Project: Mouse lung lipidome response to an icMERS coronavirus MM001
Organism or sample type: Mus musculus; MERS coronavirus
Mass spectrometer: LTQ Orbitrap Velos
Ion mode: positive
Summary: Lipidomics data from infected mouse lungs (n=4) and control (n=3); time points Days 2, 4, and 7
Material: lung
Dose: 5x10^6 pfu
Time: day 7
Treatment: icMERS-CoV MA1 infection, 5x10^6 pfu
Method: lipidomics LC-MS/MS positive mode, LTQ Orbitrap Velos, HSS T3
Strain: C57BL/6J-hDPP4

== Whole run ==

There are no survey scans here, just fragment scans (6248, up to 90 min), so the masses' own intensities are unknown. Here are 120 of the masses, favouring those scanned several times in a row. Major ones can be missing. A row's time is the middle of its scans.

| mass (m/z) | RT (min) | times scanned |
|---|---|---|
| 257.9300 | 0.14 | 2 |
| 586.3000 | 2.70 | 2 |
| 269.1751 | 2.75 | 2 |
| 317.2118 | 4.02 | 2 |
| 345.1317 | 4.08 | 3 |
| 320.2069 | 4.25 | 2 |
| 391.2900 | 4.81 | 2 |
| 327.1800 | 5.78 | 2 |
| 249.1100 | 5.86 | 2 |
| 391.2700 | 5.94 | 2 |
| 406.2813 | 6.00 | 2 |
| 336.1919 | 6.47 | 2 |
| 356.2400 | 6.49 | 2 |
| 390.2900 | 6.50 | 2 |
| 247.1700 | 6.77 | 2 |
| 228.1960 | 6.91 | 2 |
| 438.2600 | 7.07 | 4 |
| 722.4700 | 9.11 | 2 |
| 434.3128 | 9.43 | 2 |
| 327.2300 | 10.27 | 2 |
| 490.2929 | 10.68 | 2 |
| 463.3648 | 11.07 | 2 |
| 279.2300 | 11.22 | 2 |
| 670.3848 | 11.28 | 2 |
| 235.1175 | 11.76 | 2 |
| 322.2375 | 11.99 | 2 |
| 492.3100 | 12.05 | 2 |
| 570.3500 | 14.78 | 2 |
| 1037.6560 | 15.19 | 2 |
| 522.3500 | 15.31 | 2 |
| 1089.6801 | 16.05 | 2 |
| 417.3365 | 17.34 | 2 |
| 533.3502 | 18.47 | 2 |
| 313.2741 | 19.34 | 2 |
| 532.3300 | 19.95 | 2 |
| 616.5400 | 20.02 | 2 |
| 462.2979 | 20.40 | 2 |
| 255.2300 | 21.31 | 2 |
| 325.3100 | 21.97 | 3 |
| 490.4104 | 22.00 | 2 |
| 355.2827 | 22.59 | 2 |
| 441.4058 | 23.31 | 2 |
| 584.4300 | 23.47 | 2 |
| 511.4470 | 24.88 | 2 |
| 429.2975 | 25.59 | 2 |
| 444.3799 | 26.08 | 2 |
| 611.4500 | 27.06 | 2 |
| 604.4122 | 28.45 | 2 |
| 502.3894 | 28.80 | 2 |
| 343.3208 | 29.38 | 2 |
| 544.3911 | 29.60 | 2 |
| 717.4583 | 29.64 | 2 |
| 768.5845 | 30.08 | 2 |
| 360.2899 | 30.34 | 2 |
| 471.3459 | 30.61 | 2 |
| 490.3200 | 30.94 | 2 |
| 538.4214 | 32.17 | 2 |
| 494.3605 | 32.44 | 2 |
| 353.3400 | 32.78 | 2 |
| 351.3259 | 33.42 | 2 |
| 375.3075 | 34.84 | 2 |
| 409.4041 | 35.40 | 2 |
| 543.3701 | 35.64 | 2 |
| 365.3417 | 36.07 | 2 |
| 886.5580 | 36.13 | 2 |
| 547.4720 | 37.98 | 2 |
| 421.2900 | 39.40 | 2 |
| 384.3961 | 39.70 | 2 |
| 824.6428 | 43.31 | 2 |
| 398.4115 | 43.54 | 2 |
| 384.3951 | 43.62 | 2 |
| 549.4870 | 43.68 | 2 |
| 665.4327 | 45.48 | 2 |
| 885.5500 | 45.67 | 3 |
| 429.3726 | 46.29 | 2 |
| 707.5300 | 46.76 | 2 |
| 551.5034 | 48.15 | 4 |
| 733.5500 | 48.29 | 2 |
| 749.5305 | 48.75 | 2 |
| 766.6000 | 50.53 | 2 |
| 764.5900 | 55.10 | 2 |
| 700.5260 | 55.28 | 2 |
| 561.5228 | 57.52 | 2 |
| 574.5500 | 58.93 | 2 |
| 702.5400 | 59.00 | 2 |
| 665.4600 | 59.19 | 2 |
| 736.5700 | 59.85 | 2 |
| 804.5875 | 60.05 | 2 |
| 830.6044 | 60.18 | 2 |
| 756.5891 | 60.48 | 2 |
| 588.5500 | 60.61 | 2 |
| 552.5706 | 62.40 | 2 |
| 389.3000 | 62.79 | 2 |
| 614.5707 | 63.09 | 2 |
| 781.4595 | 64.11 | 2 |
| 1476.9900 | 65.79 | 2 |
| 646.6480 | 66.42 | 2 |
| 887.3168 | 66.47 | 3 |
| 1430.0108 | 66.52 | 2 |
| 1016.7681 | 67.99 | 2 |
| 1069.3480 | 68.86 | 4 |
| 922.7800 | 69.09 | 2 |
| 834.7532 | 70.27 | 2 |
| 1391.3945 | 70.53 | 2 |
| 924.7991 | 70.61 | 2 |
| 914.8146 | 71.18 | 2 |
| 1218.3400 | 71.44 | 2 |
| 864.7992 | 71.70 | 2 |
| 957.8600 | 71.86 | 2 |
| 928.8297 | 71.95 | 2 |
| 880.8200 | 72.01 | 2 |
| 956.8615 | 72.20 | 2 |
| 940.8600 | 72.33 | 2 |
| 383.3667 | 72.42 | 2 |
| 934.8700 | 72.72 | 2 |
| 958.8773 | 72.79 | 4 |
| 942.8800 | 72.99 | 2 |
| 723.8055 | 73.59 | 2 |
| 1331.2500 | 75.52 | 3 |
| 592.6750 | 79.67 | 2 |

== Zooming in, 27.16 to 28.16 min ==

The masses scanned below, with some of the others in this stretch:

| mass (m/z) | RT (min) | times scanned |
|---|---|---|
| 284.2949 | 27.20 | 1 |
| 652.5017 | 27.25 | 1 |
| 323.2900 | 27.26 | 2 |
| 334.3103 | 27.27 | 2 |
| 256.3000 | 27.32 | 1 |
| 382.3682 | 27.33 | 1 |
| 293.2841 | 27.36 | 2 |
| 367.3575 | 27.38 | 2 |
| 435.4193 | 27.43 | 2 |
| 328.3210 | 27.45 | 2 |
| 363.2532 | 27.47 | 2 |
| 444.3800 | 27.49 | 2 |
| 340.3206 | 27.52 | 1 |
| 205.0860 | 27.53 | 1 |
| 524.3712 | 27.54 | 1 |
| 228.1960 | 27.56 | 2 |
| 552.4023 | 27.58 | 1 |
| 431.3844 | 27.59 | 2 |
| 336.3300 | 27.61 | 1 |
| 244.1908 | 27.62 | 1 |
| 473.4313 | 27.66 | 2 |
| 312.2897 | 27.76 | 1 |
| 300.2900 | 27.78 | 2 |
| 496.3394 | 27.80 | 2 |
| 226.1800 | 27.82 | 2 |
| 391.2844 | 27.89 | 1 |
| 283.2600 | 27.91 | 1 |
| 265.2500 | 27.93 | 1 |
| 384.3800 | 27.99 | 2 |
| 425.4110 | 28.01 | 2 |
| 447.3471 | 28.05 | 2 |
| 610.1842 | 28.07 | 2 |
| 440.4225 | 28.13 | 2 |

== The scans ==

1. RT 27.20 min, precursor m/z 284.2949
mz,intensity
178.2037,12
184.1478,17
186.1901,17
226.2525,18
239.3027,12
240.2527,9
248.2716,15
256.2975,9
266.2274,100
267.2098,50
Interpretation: Ion formula C18H38NO+; adduct and structure open.

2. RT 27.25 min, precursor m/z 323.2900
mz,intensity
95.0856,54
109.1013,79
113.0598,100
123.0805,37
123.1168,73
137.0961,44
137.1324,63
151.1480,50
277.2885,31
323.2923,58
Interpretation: By mass alone: 123.1168 C9H15+, 109.1013 C8H13+, 95.0856 C7H11+. Formula: undetermined. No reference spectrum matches.

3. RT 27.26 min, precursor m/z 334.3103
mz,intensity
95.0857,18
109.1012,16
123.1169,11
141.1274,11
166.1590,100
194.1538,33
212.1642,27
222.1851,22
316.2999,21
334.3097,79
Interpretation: Ion formula C22H40NO+; adduct and structure open.
Peaks:
95.0857 = C7H11+
109.1012 = C8H13+
123.1169 = C9H15+
141.1274 = C9H17O+
166.1590 = C11H20N+
194.1538 = C12H20NO+
222.1851 = C14H24NO+
316.2999 = C22H38N+ (loss of H2O)
334.3097 = C22H40NO+ (precursor)

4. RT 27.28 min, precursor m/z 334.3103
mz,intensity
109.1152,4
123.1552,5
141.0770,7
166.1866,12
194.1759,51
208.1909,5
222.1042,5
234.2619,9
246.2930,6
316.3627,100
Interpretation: Ion formula C22H40NO+; adduct and structure open. A better scan would help confirm this. Much of the strong signal is not assigned to this ion.

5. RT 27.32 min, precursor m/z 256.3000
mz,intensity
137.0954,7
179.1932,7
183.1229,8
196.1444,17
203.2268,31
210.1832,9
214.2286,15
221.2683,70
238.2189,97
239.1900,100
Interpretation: Tentative composition C17H38N+. Much of the strong signal is not assigned to this ion.

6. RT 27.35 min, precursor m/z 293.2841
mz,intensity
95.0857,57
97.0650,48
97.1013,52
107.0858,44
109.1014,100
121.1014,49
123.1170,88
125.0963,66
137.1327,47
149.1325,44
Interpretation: Ion formula C20H37O+; adduct and structure open.
Peaks:
95.0857 = C7H11+
97.0650 = C6H9O+
97.1013 = C7H13+
107.0858 = C8H11+
109.1014 = C8H13+
121.1014 = C9H13+
123.1170 = C9H15+
125.0963 = C8H13O+
137.1327 = C10H17+
149.1325 = C11H17+

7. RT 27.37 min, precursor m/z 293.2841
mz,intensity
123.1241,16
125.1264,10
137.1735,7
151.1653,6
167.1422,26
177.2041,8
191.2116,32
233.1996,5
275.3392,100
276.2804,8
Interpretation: Ion formula C20H37O+; adduct and structure open. A better scan would help confirm this. Much of the strong signal is not assigned to this ion.

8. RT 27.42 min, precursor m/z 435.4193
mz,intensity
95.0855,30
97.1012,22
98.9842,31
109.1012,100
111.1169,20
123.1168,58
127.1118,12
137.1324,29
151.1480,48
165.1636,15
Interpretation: Formula candidates: C29H55O2+, score 0.54. Under C29H55O2+: fragment formulas: 165.1636 C12H21+, 151.1480 C11H19+, 137.1324 C10H17+, 127.1118 C8H15O+, 123.1168 C9H15+, 111.1169 C8H15+, 109.1012 C8H13+, 97.1012 C7H13+, 95.0855 C7H11+. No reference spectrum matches.

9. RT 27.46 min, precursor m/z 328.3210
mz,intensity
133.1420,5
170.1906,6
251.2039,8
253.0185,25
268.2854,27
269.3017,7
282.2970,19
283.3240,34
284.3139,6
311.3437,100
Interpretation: Tentative composition C20H42NO2+. Much of the strong signal is not assigned to this ion.

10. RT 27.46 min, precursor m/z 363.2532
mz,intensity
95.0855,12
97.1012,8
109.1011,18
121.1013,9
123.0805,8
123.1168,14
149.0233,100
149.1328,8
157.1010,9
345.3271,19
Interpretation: Ion C22H35O4+, likely [M+H]+ of C22H34O4; structure open.
Peaks:
95.0855 = C7H11+
97.1012 = C7H13+
109.1011 = C8H13+
121.1013 = C9H13+
123.0805 = C8H11O+
123.1168 = C9H15+
149.0233 = C8H5O3+
149.1328 = C11H17+
157.1010 = C12H13+

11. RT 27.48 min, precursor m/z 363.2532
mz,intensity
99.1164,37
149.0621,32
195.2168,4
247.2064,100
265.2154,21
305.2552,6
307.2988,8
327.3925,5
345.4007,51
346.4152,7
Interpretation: Tentative composition C22H35O4+.
Peaks:
99.1164 = C7H15+
247.2064 = C17H27O+
265.2154 = C17H29O2+ (loss of C5H6O2)

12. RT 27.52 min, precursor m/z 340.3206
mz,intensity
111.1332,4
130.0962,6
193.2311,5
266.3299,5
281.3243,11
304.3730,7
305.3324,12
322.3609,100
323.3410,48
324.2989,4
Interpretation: Tentative composition C21H42NO2+.

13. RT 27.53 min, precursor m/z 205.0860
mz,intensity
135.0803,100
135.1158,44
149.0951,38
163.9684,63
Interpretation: Tentative composition C12H13O3+.
Peaks:
135.0803 = C9H11O+ (loss of C3H2O2)
149.0951 = C10H13O+ (loss of C2O2)
Candidates for C12H12O3 [M+H]+, with the chance of each:
4-hydroxy-4,6,7,8-tetrahydro-3H-cyclopenta[g]chromen-2-one, O=C1CC(O)c2cc3c(cc2O1)CCC3, p=7%
1-[3-(2,3-dihydro-1-benzofuran-5-yl)oxiran-2-yl]ethanone, CC(=O)C1OC1c1ccc2c(c1)CCO2, p=3%
none of these, p=90%

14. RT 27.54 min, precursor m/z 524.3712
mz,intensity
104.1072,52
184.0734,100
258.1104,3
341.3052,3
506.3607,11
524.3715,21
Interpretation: Fragments are those of a lysophosphatidylcholine. Mass fits LPC 18:0, C26H54NO7P, as [M+H]+. Branching and the place of the chain on the backbone are not determined.
Peaks:
104.1072 = C5H14NO+
184.0734 = C5H15NO4P+
506.3607 = C26H53NO6P+ (loss of H2O)
524.3715 = C26H55NO7P+ (precursor)

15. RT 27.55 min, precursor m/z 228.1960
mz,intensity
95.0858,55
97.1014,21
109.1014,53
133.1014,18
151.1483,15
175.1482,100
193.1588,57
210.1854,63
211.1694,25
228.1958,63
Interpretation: Ion formula C13H26NO2+; adduct and structure open. Class: Fatty Acyls.
Peaks:
95.0858 = C7H11+
97.1014 = C7H13+
109.1014 = C8H13+
133.1014 = C10H13+
151.1483 = C11H19+ (loss of C2H7NO2)
175.1482 = C13H19+ (loss of 2 H2O + NH3)
193.1588 = C13H21O+ (loss of H2O + NH3)
210.1854 = C13H24NO+ (loss of H2O)
211.1694 = C13H23O2+ (loss of NH3)
228.1958 = C13H26NO2+ (precursor)

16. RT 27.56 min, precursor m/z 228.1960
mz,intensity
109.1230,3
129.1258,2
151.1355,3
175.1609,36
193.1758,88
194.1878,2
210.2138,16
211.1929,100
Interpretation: Ion formula C13H26NO2+; adduct and structure open. A better scan would help confirm this. Much of the strong signal is not assigned to this ion.

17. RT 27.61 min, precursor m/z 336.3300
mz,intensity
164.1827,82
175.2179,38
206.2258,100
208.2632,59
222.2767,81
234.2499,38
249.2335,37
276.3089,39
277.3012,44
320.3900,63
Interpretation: Mass differences fit C2H4O2 to 276.3089. Formula: undetermined. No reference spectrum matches.

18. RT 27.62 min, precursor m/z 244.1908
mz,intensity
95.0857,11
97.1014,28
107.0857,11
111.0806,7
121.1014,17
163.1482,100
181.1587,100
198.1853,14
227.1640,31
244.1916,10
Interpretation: Ion formula C13H26NO3+; adduct and structure open.
Peaks:
95.0857 = C7H11+
97.1014 = C7H13+
107.0857 = C8H11+
111.0806 = C7H11O+
121.1014 = C9H13+
163.1482 = C12H19+
181.1587 = C12H21O+ (loss of CH5NO2)
198.1853 = C12H24NO+ (loss of CH2O2)
227.1640 = C13H23O3+ (loss of NH3)
244.1916 = C13H26NO3+ (precursor)

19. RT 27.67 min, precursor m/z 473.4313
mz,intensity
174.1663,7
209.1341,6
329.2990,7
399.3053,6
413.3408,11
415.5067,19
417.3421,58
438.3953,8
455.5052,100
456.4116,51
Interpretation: Tentative composition C27H57N2O4+.

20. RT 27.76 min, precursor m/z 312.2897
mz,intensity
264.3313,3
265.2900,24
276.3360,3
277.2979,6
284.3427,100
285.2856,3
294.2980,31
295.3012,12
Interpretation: Tentative composition C19H38NO2+. Much of the strong signal is not assigned to this ion.

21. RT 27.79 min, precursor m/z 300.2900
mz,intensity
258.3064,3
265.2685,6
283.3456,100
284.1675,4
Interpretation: Ion formula C18H38NO2+; adduct and structure open. Much of the strong signal is not assigned to this ion.

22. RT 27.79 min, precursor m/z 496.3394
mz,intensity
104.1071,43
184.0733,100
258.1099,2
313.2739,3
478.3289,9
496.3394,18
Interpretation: lysophosphatidylcholine; LPC 16:0; C24H50NO7P; [M+H]+.
Peaks:
104.1071 = C5H14NO+
184.0733 = C5H15NO4P+
478.3289 = C24H49NO6P+ (loss of H2O)
496.3394 = C24H51NO7P+ (precursor)

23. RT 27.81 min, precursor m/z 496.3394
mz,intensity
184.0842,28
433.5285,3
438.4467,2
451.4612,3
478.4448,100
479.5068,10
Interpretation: Ion formula C24H51NO7P+; adduct and structure open. A better scan would help confirm this. Much of the strong signal is not assigned to this ion.

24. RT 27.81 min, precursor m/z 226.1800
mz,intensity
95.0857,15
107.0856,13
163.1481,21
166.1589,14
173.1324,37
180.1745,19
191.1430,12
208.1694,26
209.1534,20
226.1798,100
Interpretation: Ion formula C13H24NO2+; adduct and structure open.
Peaks:
95.0857 = C7H11+
107.0856 = C8H11+
163.1481 = C12H19+ (loss of CH5NO2)
166.1589 = C11H20N+ (loss of C2H4O2)
173.1324 = C13H17+ (loss of 2 H2O + NH3)
180.1745 = C12H22N+ (loss of CH2O2)
191.1430 = C13H19O+ (loss of H2O + NH3)
208.1694 = C13H22NO+ (loss of H2O)
209.1534 = C13H21O2+ (loss of NH3)
226.1798 = C13H24NO2+ (precursor)

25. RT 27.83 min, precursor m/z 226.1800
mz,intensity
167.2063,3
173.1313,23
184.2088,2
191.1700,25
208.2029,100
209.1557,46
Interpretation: Ion formula C13H24NO2+; adduct and structure open. A better scan would help confirm this. Much of the strong signal is not assigned to this ion.

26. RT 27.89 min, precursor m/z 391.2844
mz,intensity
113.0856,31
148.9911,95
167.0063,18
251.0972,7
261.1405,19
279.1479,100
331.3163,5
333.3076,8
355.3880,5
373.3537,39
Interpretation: Tentative composition C24H39O4+. A better scan would help confirm this. Much of the strong signal is not assigned to this ion.

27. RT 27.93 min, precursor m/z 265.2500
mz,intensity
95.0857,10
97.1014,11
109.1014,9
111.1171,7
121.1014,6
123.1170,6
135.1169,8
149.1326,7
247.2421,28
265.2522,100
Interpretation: Ion formula C18H33O+; adduct and structure open.
Peaks:
95.0857 = C7H11+
97.1014 = C7H13+
109.1014 = C8H13+
111.1171 = C8H15+
121.1014 = C9H13+
123.1170 = C9H15+
135.1169 = C10H15+
149.1326 = C11H17+
247.2421 = C18H31+ (loss of H2O)
265.2522 = C18H33O+ (precursor)

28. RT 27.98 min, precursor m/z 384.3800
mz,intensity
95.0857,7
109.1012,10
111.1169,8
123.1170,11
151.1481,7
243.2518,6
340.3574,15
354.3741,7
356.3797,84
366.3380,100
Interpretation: By mass alone: 151.1481 C11H19+, 123.1170 C9H15+, 111.1169 C8H15+, 109.1012 C8H13+, 95.0857 C7H11+. Formula: undetermined. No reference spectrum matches.

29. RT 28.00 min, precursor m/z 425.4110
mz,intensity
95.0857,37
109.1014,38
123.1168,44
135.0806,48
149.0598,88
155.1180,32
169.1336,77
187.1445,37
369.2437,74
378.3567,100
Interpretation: By mass alone: 123.1168 C9H15+, 109.1014 C8H13+, 95.0857 C7H11+. Formula: undetermined. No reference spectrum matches.

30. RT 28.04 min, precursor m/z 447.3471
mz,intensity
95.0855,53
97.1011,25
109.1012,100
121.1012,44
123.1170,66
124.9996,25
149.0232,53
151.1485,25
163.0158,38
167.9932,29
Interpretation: Tentative composition C28H47O4+.
Peaks:
95.0855 = C7H11+
97.1011 = C7H13+
109.1012 = C8H13+
121.1012 = C9H13+
123.1170 = C9H15+
149.0232 = C8H5O3+
151.1485 = C11H19+

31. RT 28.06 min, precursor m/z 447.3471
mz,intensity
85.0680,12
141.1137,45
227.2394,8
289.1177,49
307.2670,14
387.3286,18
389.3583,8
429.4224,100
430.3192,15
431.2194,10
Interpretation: Mass differences fit NH3 to 430.3192, C2H4O2 to 387.3286. Formula: undetermined. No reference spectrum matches.

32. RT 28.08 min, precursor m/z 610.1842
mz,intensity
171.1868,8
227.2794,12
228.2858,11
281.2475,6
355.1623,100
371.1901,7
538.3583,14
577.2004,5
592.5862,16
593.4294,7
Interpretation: Likely siloxane background ion. A better scan would help confirm this.

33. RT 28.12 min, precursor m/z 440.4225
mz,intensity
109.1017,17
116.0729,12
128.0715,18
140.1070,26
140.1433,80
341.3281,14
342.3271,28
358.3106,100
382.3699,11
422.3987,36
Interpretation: By mass alone: 140.1433 C9H18N+, 128.0715 C6H10NO2+, 109.1017 C8H13+. Formula: undetermined. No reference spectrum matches.

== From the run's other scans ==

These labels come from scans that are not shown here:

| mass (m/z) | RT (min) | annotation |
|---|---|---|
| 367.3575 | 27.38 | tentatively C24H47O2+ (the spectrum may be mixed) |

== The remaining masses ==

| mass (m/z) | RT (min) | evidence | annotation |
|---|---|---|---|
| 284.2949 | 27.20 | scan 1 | probably C18H38NO+ |
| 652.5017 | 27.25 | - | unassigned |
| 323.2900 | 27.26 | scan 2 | unassigned |
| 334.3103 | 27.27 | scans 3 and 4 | C22H40NO+ |
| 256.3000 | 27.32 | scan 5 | tentatively C17H38N+ (the spectrum may be mixed) |
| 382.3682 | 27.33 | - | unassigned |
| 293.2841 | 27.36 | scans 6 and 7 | C20H37O+ |
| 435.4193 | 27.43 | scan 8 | unassigned |
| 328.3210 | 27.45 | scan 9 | tentatively C20H42NO2+ (the spectrum may be mixed) |
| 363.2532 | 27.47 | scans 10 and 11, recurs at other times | probably C22H34O4 [M+H]+ (perhaps background, or a peak's tail) |
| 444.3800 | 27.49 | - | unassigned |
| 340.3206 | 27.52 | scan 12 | tentatively C21H42NO2+ |
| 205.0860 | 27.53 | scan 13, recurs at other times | tentatively C12H13O3+ (perhaps background, or a peak's tail) |
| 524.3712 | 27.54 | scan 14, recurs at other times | LPC 18:0, C26H54NO7P [M+H]+ (perhaps background, or a peak's tail) |
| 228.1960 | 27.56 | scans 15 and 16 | C13H26NO2+ |
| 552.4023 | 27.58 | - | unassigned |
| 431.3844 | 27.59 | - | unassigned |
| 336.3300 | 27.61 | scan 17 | unassigned |
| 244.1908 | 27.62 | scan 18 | C13H26NO3+ |
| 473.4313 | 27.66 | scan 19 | tentatively C27H57N2O4+ |
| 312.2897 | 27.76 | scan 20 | tentatively C19H38NO2+ (the spectrum may be mixed) |
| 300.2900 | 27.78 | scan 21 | probably C18H38NO2+ (the spectrum may be mixed) |
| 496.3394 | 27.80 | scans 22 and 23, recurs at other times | LPC 16:0, C24H50NO7P [M+H]+ (perhaps background, or a peak's tail) |
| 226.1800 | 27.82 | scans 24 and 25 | C13H24NO2+ |
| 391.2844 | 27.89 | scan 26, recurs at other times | tentatively C24H39O4+ (the spectrum may be mixed) (perhaps background, or a peak's tail) |
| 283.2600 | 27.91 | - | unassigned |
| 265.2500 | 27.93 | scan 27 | C18H33O+ |
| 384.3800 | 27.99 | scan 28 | unassigned |
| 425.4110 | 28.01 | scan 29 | unassigned |
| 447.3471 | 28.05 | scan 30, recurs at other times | tentatively C28H47O4+ (perhaps background, or a peak's tail) |
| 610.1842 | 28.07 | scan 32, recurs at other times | probably a siloxane background ion (perhaps background, or a peak's tail) |
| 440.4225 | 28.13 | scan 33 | unassigned |